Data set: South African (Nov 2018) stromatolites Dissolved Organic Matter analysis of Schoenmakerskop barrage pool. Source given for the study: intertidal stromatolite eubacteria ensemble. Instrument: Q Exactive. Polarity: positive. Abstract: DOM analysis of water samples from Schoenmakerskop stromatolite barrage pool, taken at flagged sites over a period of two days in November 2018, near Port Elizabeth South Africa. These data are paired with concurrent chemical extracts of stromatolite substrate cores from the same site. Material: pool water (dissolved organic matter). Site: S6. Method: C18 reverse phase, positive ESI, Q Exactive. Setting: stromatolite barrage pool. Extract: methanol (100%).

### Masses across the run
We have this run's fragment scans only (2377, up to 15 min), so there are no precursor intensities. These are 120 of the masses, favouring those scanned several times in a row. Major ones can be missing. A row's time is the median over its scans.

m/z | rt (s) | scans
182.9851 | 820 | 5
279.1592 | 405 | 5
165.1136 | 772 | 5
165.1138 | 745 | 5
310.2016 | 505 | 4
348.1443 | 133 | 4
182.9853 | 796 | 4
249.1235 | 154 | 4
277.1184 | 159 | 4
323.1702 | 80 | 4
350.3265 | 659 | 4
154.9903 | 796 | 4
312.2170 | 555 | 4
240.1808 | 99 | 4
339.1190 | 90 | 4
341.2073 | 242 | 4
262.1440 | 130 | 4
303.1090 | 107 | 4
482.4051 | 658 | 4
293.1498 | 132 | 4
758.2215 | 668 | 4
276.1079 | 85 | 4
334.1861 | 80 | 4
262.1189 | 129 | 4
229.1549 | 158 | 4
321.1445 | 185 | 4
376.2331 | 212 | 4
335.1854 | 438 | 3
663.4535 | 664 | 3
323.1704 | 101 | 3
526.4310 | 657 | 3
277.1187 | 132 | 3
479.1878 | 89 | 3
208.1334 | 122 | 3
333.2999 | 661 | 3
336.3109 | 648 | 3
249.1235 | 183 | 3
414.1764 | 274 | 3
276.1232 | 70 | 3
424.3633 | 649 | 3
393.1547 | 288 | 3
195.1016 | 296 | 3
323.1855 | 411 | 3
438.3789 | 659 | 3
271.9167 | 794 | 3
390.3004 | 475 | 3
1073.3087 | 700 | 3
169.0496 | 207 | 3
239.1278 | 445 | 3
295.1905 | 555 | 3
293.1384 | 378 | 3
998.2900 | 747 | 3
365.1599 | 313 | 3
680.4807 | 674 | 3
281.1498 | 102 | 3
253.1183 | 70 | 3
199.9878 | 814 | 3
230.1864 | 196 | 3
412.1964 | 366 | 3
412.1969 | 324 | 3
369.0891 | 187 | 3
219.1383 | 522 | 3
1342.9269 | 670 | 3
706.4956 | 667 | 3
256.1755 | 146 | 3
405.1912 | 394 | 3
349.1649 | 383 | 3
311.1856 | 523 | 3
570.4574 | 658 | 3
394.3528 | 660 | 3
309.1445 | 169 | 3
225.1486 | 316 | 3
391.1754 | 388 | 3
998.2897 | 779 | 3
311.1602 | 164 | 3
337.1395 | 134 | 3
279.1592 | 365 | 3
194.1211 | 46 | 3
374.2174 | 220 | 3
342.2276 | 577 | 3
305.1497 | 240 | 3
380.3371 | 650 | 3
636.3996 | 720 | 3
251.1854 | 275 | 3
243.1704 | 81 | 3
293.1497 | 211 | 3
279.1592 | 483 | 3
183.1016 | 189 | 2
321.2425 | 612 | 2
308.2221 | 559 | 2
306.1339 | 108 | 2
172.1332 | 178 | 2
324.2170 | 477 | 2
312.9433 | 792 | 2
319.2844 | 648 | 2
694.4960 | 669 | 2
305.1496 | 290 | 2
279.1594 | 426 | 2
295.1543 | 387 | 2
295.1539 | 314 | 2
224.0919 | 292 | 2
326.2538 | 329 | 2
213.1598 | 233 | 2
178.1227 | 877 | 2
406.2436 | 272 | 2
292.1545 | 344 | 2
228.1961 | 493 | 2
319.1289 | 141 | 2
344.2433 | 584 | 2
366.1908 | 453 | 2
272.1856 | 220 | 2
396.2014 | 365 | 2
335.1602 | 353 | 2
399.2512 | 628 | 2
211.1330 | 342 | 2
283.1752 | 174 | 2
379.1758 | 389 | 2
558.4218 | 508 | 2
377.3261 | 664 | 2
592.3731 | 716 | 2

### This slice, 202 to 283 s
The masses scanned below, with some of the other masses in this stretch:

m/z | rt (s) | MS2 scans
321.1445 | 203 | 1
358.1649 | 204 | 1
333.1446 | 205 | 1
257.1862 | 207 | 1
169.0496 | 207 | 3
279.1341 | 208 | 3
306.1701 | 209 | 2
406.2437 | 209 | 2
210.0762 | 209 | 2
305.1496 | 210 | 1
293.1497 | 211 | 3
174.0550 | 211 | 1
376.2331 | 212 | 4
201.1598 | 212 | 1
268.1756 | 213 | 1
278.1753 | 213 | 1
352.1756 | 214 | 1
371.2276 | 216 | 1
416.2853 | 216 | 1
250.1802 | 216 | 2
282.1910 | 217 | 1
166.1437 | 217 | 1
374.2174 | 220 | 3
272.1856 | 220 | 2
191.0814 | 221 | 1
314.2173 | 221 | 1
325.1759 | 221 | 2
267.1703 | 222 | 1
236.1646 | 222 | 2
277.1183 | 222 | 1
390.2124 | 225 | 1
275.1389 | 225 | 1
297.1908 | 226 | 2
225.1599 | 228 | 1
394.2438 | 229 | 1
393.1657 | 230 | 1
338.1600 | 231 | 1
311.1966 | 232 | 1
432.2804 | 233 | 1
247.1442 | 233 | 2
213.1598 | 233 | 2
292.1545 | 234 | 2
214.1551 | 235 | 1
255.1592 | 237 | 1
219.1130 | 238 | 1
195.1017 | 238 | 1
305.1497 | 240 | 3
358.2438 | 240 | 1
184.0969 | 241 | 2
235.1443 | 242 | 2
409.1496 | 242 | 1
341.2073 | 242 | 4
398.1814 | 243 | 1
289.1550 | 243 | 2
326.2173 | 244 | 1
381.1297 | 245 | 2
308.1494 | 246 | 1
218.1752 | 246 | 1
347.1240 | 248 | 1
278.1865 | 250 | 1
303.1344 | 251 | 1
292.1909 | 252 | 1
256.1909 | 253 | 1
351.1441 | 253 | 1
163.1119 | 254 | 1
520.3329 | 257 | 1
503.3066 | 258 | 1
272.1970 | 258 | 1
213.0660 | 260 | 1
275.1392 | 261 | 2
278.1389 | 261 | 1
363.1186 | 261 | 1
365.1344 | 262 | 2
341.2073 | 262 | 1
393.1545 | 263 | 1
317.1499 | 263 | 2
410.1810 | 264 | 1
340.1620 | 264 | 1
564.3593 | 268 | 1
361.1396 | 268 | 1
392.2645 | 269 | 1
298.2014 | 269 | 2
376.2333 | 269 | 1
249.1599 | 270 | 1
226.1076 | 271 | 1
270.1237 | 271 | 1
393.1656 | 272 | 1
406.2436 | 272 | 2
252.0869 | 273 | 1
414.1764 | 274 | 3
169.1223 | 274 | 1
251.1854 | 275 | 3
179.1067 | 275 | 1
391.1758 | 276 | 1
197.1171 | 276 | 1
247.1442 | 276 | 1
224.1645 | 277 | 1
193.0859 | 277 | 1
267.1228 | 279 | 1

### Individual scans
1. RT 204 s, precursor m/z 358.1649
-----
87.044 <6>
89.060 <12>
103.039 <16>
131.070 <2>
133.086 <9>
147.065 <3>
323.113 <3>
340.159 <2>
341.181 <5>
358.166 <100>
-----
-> Precursor ion composition C20H24NO5+; no structure assigned.
Fragment ions:
  87.044 C4H7O2+
  103.039 C4H7O3+
  131.070 C6H11O3+
  147.065 C6H11O4+
  358.166 C20H24NO5+ (precursor)

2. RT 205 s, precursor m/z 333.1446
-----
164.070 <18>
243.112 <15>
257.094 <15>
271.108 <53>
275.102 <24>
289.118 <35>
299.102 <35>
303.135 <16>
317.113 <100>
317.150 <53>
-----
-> Composition C17H21N2O5+; not identified further. This scan alone may not settle the call.
Fragment ions:
  164.070 C9H10NO2+
  243.112 C14H15N2O2+
  271.108 C15H15N2O3+
  275.102 C14H15N2O4+
  289.118 C15H17N2O4+
  299.102 C16H15N2O4+
  303.135 C16H19N2O4+
  317.113 C16H17N2O5+

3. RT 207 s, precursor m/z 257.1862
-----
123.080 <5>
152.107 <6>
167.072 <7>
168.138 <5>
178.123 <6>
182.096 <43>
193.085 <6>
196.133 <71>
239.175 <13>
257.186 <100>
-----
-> Likely formula C13H24N2O3 ([M+H]+, ion C13H25N2O3+).
Fragment ions:
  152.107 C9H14NO+
  168.138 C10H18NO+
  178.123 C11H16NO+
  196.133 C11H18NO2+
  239.175 C13H23N2O2+
  257.186 C13H25N2O3+ (precursor)

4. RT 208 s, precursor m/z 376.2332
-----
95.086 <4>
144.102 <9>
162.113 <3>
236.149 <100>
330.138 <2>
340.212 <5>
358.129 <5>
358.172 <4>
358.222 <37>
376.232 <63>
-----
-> Tentatively the lipid LDGTS 8:1;O (C18H33NO7, [M+H]+).
Fragment ions:
  144.102 C7H14NO2+
  236.149 C10H22NO5+
  340.212 C18H30NO5+
  358.222 C18H32NO6+
  376.232 C18H34NO7+ (precursor)

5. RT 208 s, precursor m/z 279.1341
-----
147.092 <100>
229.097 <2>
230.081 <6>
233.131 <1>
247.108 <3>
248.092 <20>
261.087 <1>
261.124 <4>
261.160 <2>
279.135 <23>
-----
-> Likely alpha-ribazole, Cc1cc2ncn(C3OC(CO)C(O)C3O)c2cc1C (C14H18N2O4, [M+H]+). Class: Nucleoside and nucleotide analogues.
Fragment ions:
  147.092 C9H11N2+
  230.081 C13H12NO3+
  248.092 C13H14NO4+
  279.135 C14H19N2O4+ (precursor)
Possible structures for C14H18N2O4 [M+H]+ (probability):
  80% alpha-ribazole, Cc1cc2ncn(C3OC(CO)C(O)C3O)c2cc1C
  20% other

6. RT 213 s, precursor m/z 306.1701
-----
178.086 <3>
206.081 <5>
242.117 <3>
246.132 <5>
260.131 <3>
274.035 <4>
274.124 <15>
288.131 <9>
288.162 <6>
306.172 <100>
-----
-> Composition C17H24NO4+; not identified further. This scan alone may not settle the call.

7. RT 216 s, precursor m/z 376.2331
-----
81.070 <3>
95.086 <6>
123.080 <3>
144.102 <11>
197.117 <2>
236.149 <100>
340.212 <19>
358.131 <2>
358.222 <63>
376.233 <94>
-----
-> Tentatively the lipid LDGTS 8:1;O (C18H33NO7, [M+H]+).
Fragment ions:
  95.086 C7H11+
  144.102 C7H14NO2+
  236.149 C10H22NO5+
  340.212 C18H30NO5+
  358.222 C18H32NO6+
  376.233 C18H34NO7+ (precursor)

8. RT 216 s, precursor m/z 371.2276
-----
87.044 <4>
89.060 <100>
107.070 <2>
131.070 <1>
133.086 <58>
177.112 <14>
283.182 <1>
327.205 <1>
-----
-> Best structure, with high confidence: Octaethylene glycol, OCCOCCOCCOCCOCCOCCOCCOCCO (C16H34O9, [M+H]+). Class: Organooxygen compounds.
Fragment ions:
  87.044 C4H7O2+
  89.060 C4H9O2+
  177.112 C8H17O4+
Possible structures for C16H34O9 [M+H]+ (probability):
  92% Octaethylene glycol, OCCOCCOCCOCCOCCOCCOCCOCCO
  8% other

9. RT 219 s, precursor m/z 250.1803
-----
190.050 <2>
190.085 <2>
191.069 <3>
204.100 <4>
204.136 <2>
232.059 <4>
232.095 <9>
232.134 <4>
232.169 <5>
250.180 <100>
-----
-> Tentative composition C15H24NO2+.

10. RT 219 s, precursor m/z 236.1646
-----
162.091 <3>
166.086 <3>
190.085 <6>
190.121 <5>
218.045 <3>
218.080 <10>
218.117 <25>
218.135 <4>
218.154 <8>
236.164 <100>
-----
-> Tentative composition C14H22NO2+.

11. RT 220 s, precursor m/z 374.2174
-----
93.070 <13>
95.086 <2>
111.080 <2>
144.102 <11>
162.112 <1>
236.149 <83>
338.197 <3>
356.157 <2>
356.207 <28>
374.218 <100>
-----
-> Tentative composition C18H32NO7+.
Fragment ions:
  93.070 C7H9+
  144.102 C7H14NO2+
  236.149 C10H22NO5+
  356.207 C18H30NO6+
  374.218 C18H32NO7+ (precursor)

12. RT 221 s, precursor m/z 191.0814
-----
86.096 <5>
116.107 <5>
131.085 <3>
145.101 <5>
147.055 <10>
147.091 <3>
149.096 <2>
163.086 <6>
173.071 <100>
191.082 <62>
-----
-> Composition C10H11N2O2+; not identified further.
Fragment ions:
  147.055 C8H7N2O+
  163.086 C9H11N2O+
  173.071 C10H9N2O+
  191.082 C10H11N2O2+ (precursor)

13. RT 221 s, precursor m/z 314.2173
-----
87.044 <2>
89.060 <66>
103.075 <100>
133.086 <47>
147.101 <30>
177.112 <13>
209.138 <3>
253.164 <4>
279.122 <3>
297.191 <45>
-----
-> Likely hexaethylene glycol monomethyl ether, COCCOCCOCCOCCOCCOCCO (C13H28O7, [M+NH4]+). Class: Organooxygen compounds.
Fragment ions:
  89.060 C4H9O2+
  103.075 C5H11O2+
  147.101 C7H15O3+
  297.191 C13H29O7+
Possible structures for C13H28O7 [M+NH4]+ (probability):
  80% hexaethylene glycol monomethyl ether, COCCOCCOCCOCCOCCOCCO
  20% other

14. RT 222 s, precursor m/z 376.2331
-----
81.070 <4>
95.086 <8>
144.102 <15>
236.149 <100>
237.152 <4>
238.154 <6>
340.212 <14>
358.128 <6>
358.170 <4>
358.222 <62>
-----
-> Tentatively the lipid LDGTS 8:1;O (C18H33NO7, [M+H]+).
Fragment ions:
  95.086 C7H11+
  144.102 C7H14NO2+
  236.149 C10H22NO5+
  340.212 C18H30NO5+
  358.222 C18H32NO6+

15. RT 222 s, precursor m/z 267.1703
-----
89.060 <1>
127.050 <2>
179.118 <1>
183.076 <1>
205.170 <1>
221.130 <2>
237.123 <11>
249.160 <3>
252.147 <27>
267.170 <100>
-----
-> Tentative composition C14H23N2O3+.
Fragment ions:
  127.050 C5H7N2O2+
  179.118 C10H15N2O+
  183.076 C8H11N2O3+
  205.170 C13H21N2+
  237.123 C12H17N2O3+
  249.160 C14H21N2O2+
  252.147 C13H20N2O3+•
  267.170 C14H23N2O3+ (precursor)

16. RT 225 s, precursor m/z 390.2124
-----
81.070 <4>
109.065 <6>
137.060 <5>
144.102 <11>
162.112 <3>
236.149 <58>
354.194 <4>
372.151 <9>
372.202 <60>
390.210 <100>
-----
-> Tentative composition C18H32NO8+.
Fragment ions:
  81.070 C6H9+
  109.065 C7H9O+
  137.060 C8H9O2+
  144.102 C7H14NO2+
  162.112 C7H16NO3+
  236.149 C10H22NO5+
  372.202 C18H30NO7+
  390.210 C18H32NO8+ (precursor)

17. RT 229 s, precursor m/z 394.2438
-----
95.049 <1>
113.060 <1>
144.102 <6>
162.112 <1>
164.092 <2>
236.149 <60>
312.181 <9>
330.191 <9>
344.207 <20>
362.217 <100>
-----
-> Tentative composition C18H36NO8+.
Fragment ions:
  144.102 C7H14NO2+
  236.149 C10H22NO5+
  312.181 C16H26NO5+
  330.191 C16H28NO6+
  344.207 C17H30NO6+
  362.217 C17H32NO7+

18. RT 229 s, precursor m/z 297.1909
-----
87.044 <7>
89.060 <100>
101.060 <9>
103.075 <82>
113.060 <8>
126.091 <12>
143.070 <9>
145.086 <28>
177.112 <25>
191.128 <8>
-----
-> Elutes with scan 13, and the two masses fit one molecule, C13H28O7, as [M+NH4]+ there and [M+H]+ here. From this scan alone: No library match. No confident formula. Fragments with one fitting formula: 126.091 C7H12NO+, 103.075 C5H11O2+, 89.060 C4H9O2+, 87.044 C4H7O2+.

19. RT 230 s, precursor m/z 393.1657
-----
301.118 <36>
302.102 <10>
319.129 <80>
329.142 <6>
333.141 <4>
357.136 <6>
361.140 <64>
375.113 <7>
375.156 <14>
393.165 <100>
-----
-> Tentative composition C19H25N2O7+.
Fragment ions:
  301.118 C16H17N2O4+
  302.102 C16H16NO5+
  319.129 C16H19N2O5+
  361.140 C18H21N2O6+
  375.156 C19H23N2O6+
  393.165 C19H25N2O7+ (precursor)

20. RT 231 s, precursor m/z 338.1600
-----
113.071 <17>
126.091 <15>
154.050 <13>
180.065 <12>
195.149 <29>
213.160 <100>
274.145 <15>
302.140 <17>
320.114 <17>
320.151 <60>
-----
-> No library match. No confident formula. Fragments with one fitting formula: 154.050 C7H8NO3+, 126.091 C7H12NO+, 113.071 C5H9N2O+.

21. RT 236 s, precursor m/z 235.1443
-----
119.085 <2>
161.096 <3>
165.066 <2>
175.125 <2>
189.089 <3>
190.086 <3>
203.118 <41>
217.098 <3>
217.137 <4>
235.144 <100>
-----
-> Likely formula C13H18N2O2 ([M+H]+, ion C13H19N2O2+).
Fragment ions:
  119.085 C9H11+
  161.096 C11H13O+
  165.066 C8H9N2O2+
  190.086 C11H12NO2+
  203.118 C12H15N2O+
  235.144 C13H19N2O2+ (precursor)

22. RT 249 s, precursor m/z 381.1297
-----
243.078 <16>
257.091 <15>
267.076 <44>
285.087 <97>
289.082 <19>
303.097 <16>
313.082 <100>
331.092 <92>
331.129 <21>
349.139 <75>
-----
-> Likely formula C17H20N2O8 ([M+H]+, ion C17H21N2O8+).
Fragment ions:
  257.091 C14H13N2O3+
  267.076 C15H11N2O3+
  285.087 C15H13N2O4+
  289.082 C14H13N2O5+
  303.097 C15H15N2O5+
  313.082 C16H13N2O5+
  331.092 C16H15N2O6+

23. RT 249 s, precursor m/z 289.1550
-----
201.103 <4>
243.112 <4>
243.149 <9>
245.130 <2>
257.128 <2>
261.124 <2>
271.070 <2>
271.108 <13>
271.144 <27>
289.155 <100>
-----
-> Tentative composition C16H21N2O3+.
Fragment ions:
  201.103 C12H13N2O+
  243.112 C14H15N2O2+
  243.149 C15H19N2O+
  257.128 C15H17N2O2+
  261.124 C14H17N2O3+
  271.144 C16H19N2O2+
  289.155 C16H21N2O3+ (precursor)

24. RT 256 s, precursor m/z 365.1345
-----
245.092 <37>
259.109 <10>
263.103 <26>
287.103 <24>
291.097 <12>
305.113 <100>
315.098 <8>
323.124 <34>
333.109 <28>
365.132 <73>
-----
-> Likely formula C17H20N2O7 ([M+H]+, ion C17H21N2O7+).
Fragment ions:
  245.092 C13H13N2O3+
  259.109 C14H15N2O3+
  263.103 C13H15N2O4+
  287.103 C15H15N2O4+
  291.097 C14H15N2O5+
  305.113 C15H17N2O5+
  315.098 C16H15N2O5+
  323.124 C15H19N2O6+
  333.109 C16H17N2O6+
  365.132 C17H21N2O7+ (precursor)

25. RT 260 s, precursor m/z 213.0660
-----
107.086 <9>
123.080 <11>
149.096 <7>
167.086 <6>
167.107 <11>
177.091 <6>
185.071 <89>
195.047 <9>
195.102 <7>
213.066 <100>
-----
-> Likely formula C12H8N2O2 ([M+H]+, ion C12H9N2O2+).
Fragment ions:
  185.071 C11H9N2O+
  213.066 C12H9N2O2+ (precursor)
Possible structures for C12H8N2O2 [M+H]+ (probability):
  22% 9H-pyrido[3,4-b]indole-3-carboxylic acid, O=C(O)c1cc2c(cn1)[nH]c1ccccc12
  78% other

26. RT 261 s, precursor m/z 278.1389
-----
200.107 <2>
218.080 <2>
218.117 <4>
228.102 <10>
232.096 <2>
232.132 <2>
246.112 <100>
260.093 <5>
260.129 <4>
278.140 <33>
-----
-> Likely formula C15H19NO4 ([M+H]+, ion C15H20NO4+).
Fragment ions:
  228.102 C14H14NO2+
  246.112 C14H16NO3+
  260.129 C15H18NO3+
  278.140 C15H20NO4+ (precursor)

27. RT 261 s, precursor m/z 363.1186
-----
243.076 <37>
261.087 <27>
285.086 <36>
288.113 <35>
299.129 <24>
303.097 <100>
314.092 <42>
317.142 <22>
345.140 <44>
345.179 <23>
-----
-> Tentative composition C17H19N2O7+.

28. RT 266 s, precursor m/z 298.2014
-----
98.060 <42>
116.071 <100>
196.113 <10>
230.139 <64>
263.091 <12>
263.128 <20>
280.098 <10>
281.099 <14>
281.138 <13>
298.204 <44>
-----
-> Likely formula C16H27NO4 ([M+H]+, ion C16H28NO4+).
Fragment ions:
  98.060 C5H8NO+
  116.071 C5H10NO2+
  196.113 C14H14N+
  230.139 C11H20NO4+
  298.204 C16H28NO4+ (precursor)

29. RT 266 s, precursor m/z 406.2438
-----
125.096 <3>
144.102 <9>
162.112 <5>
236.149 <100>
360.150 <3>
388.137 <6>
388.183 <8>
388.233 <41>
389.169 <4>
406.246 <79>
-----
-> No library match. Ranked ion formulas (unconfirmed): C19H36NO8+, score 0.94. If right, neutral C19H35NO8, [M+H]+. Assuming C19H36NO8+: fragments: 388.233 C19H34NO7+, 236.149 C10H22NO5+, 162.112 C7H16NO3+, 144.102 C7H14NO2+. Neutral losses: H2O to 388.233.

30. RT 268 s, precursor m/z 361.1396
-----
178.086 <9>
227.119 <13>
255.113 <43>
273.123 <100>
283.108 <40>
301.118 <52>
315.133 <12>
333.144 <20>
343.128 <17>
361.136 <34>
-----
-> Composition C18H21N2O6+; not identified further.
Fragment ions:
  178.086 C10H12NO2+
  255.113 C15H15N2O2+
  273.123 C15H17N2O3+
  283.108 C16H15N2O3+
  301.118 C16H17N2O4+
  333.144 C17H21N2O5+
  343.128 C18H19N2O5+
  361.136 C18H21N2O6+ (precursor)

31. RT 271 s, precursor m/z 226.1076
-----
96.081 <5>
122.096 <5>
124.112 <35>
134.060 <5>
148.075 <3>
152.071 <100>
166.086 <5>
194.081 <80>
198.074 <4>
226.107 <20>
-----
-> Likely formula C11H15NO4 ([M+H]+, ion C11H16NO4+).
Fragment ions:
  96.081 C6H10N+
  122.096 C8H12N+
  124.112 C8H14N+
  134.060 C8H8NO+
  152.071 C8H10NO2+
  166.086 C9H12NO2+
  194.081 C10H12NO3+
  226.107 C11H16NO4+ (precursor)

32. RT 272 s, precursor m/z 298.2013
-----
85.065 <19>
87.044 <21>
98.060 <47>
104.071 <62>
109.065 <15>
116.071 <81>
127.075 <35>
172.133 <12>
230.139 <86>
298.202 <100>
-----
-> Composition C16H28NO4+; not identified further.
Fragment ions:
  85.065 C5H9O+
  87.044 C4H7O2+
  98.060 C5H8NO+
  104.071 C4H10NO2+
  109.065 C7H9O+
  116.071 C5H10NO2+
  127.075 C7H11O2+
  172.133 C9H18NO2+
  230.139 C11H20NO4+
  298.202 C16H28NO4+ (precursor)

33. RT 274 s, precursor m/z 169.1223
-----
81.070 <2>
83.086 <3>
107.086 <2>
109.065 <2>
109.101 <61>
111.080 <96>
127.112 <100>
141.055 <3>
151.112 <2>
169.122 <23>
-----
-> Composition C10H17O2+; not identified further.
Fragment ions:
  109.101 C8H13+
  111.080 C7H11O+
  127.112 C8H15O+
  169.122 C10H17O2+ (precursor)

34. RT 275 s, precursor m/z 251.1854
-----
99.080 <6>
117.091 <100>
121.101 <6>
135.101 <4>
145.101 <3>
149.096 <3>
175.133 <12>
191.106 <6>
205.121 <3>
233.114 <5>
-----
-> Likely formula C12H26O5 ([M+H]+, ion C12H27O5+). Class: Organooxygen compounds.
Fragment ions:
  99.080 C6H11O+
  117.091 C6H13O2+
  135.101 C6H15O3+
  175.133 C9H19O3+

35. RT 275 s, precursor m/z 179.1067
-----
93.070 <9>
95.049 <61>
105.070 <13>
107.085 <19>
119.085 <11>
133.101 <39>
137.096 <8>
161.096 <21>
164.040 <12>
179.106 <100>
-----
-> Composition C11H15O2+; not identified further.
Fragment ions:
  93.070 C7H9+
  95.049 C6H7O+
  105.070 C8H9+
  107.085 C8H11+
  119.085 C9H11+
  137.096 C9H13O+
  161.096 C11H13O+
  179.106 C11H15O2+ (precursor)

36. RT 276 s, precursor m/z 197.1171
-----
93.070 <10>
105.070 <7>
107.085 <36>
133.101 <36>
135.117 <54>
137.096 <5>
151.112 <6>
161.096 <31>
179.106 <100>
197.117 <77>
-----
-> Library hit: Loliolide; C11H16O3; [M+H]+; CC1(C)CC(O)CC2(C)OC(=O)C=C12. Class: Organoheterocyclic compounds / Benzofurans.
Fragment ions:
  93.070 C7H9+
  105.070 C8H9+
  107.085 C8H11+
  135.117 C10H15+
  137.096 C9H13O+
  151.112 C10H15O+
  161.096 C11H13O+
  179.106 C11H15O2+
  197.117 C11H17O3+ (precursor)

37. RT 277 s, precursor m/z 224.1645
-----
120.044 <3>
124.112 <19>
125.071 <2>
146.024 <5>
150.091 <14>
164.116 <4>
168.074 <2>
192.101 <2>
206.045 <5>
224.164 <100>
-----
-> Likely formula C13H21NO2 ([M+H]+, ion C13H22NO2+).
Fragment ions:
  120.044 C7H6NO+
  124.112 C8H14N+
  150.091 C9H12NO+
  224.164 C13H22NO2+ (precursor)

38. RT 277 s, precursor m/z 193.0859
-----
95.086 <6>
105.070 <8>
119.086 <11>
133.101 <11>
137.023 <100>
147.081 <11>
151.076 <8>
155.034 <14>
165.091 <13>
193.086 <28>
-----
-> Composition C11H13O3+; not identified further.
Fragment ions:
  95.086 C7H11+
  105.070 C8H9+
  119.086 C9H11+
  137.023 C7H5O3+
  147.081 C10H11O+
  151.076 C9H11O2+
  165.091 C10H13O2+
  193.086 C11H13O3+ (precursor)

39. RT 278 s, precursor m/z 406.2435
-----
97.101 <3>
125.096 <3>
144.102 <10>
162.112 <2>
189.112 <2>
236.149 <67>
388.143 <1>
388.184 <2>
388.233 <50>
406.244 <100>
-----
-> Likely formula C19H35NO8 ([M+H]+, ion C19H36NO8+). Class: Fatty Acyls.
Fragment ions:
  97.101 C7H13+
  125.096 C8H13O+
  144.102 C7H14NO2+
  236.149 C10H22NO5+
  388.233 C19H34NO7+
  406.244 C19H36NO8+ (precursor)

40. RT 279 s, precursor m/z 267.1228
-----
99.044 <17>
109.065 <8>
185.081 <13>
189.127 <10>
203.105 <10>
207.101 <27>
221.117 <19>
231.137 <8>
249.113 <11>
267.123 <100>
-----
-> Composition C14H19O5+; not identified further.
Fragment ions:
  99.044 C5H7O2+
  109.065 C7H9O+
  185.081 C9H13O4+
  189.127 C13H17O+
  207.101 C12H15O3+
  221.117 C13H17O3+
  267.123 C14H19O5+ (precursor)

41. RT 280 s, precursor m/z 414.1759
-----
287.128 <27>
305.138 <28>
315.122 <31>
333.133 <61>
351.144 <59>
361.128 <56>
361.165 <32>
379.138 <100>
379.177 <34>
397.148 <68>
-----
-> Likely formula C19H24O9 ([M+NH4]+, ion C19H28NO9+).
Fragment ions:
  287.128 C17H19O4+
  305.138 C17H21O5+
  315.122 C18H19O5+
  333.133 C18H21O6+
  351.144 C18H23O7+
  361.128 C19H21O7+
  379.138 C19H23O8+

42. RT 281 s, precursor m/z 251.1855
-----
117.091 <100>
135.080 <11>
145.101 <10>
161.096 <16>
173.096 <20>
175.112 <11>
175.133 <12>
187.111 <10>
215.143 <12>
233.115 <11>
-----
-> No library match. Ranked ion formulas (unconfirmed): C12H27O5+, score 0.18. Fragments with one fitting formula: 117.091 C6H13O2+.

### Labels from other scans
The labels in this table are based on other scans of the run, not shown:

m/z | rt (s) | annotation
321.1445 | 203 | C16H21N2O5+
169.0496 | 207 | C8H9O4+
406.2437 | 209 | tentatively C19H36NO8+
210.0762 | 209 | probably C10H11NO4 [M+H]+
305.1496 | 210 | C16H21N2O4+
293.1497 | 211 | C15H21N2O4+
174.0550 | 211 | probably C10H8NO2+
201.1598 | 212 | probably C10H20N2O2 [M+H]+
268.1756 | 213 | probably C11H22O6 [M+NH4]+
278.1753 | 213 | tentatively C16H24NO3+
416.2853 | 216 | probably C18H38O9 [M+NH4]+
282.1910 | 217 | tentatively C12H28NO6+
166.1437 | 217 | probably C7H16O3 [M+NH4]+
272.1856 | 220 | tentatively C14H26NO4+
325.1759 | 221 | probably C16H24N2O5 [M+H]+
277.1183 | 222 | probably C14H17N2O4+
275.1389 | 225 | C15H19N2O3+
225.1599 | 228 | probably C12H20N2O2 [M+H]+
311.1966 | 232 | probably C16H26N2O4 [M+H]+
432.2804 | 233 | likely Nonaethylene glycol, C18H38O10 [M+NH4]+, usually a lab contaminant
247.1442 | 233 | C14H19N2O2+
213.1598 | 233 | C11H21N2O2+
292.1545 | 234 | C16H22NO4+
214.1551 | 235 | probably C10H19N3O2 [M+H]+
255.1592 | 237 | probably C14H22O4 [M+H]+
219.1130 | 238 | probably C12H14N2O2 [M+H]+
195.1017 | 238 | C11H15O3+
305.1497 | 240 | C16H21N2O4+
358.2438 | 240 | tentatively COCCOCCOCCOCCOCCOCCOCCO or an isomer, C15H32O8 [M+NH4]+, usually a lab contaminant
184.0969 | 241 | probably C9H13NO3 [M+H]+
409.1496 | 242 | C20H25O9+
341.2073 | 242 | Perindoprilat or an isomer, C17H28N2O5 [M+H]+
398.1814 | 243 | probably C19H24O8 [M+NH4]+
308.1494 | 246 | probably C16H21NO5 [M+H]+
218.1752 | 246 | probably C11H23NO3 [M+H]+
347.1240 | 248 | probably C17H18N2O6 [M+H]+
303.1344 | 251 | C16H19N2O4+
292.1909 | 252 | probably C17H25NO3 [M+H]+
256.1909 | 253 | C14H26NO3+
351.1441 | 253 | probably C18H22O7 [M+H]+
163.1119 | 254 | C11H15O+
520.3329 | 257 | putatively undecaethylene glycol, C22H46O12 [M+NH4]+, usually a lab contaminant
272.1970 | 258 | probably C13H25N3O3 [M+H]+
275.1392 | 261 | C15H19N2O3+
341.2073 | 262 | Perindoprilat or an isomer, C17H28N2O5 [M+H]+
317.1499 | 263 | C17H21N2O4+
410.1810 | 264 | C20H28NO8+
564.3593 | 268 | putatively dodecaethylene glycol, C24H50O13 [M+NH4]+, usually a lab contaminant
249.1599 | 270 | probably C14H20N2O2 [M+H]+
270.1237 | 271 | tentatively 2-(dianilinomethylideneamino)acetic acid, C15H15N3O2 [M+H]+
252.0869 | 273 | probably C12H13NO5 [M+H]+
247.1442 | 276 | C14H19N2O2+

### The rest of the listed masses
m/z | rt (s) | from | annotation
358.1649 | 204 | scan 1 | C20H24NO5+
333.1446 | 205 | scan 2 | probably C17H21N2O5+
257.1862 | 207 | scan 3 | probably C13H24N2O3 [M+H]+
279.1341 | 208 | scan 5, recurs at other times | likely alpha-ribazole, C14H18N2O4 [M+H]+ (perhaps background, or a peak's tail)
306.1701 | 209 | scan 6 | probably C17H24NO4+
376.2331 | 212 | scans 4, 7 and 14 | tentatively LDGTS 8:1;O, C18H33NO7 [M+H]+
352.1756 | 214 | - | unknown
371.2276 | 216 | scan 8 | Octaethylene glycol, C16H34O9 [M+H]+, usually a lab contaminant
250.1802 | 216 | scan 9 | tentatively C15H24NO2+
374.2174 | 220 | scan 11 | tentatively C18H32NO7+
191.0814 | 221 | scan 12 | C10H11N2O2+
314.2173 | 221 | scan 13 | likely hexaethylene glycol monomethyl ether, C13H28O7 [M+NH4]+, usually a lab contaminant
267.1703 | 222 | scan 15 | tentatively C14H23N2O3+
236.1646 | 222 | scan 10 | tentatively C14H22NO2+
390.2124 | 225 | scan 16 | tentatively C18H32NO8+
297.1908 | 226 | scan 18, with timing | probably [M+H]+ of the molecule that gives 314.2173 (likely hexaethylene glycol monomethyl ether), usually a lab contaminant
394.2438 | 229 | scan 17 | tentatively C18H36NO8+
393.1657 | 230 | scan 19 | tentatively C19H25N2O7+
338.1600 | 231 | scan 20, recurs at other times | unknown (perhaps background, or a peak's tail)
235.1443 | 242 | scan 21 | probably C13H18N2O2 [M+H]+
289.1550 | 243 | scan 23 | tentatively C16H21N2O3+
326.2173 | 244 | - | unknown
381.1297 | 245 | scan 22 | probably C17H20N2O8 [M+H]+
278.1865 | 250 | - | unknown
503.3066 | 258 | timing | probably [M+H]+ of the molecule that gives 520.3329 (putatively undecaethylene glycol), usually a lab contaminant
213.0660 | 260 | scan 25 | probably C12H8N2O2 [M+H]+
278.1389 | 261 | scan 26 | probably C15H19NO4 [M+H]+
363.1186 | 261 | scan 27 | tentatively C17H19N2O7+
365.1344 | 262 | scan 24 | probably C17H20N2O7 [M+H]+
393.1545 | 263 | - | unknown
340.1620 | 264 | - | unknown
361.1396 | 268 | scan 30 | C18H21N2O6+
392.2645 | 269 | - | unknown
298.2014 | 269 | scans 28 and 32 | probably C16H27NO4 [M+H]+
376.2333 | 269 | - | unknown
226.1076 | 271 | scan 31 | probably C11H15NO4 [M+H]+
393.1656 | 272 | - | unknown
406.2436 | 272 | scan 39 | probably C19H35NO8 [M+H]+
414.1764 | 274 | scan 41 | probably C19H24O9 [M+NH4]+
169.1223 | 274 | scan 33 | C10H17O2+
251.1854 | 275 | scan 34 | probably C12H26O5 [M+H]+
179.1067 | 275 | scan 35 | C11H15O2+
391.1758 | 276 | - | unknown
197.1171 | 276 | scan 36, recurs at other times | putatively Loliolide, C11H16O3 [M+H]+ (perhaps background, or a peak's tail)
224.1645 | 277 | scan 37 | probably C13H21NO2 [M+H]+
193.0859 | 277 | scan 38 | C11H13O3+
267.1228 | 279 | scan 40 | C14H19O5+

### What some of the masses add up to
- At 221 s, 2 masses probably come from one molecule, likely hexaethylene glycol monomethyl ether (C13H28O7), usually a lab contaminant: 314.2173 [M+NH4]+ and 297.1908 [M+H]+.
- At 257 s, 2 masses probably come from one molecule, putatively undecaethylene glycol (C22H46O12), usually a lab contaminant: 520.3329 [M+NH4]+ and 503.3066 [M+H]+.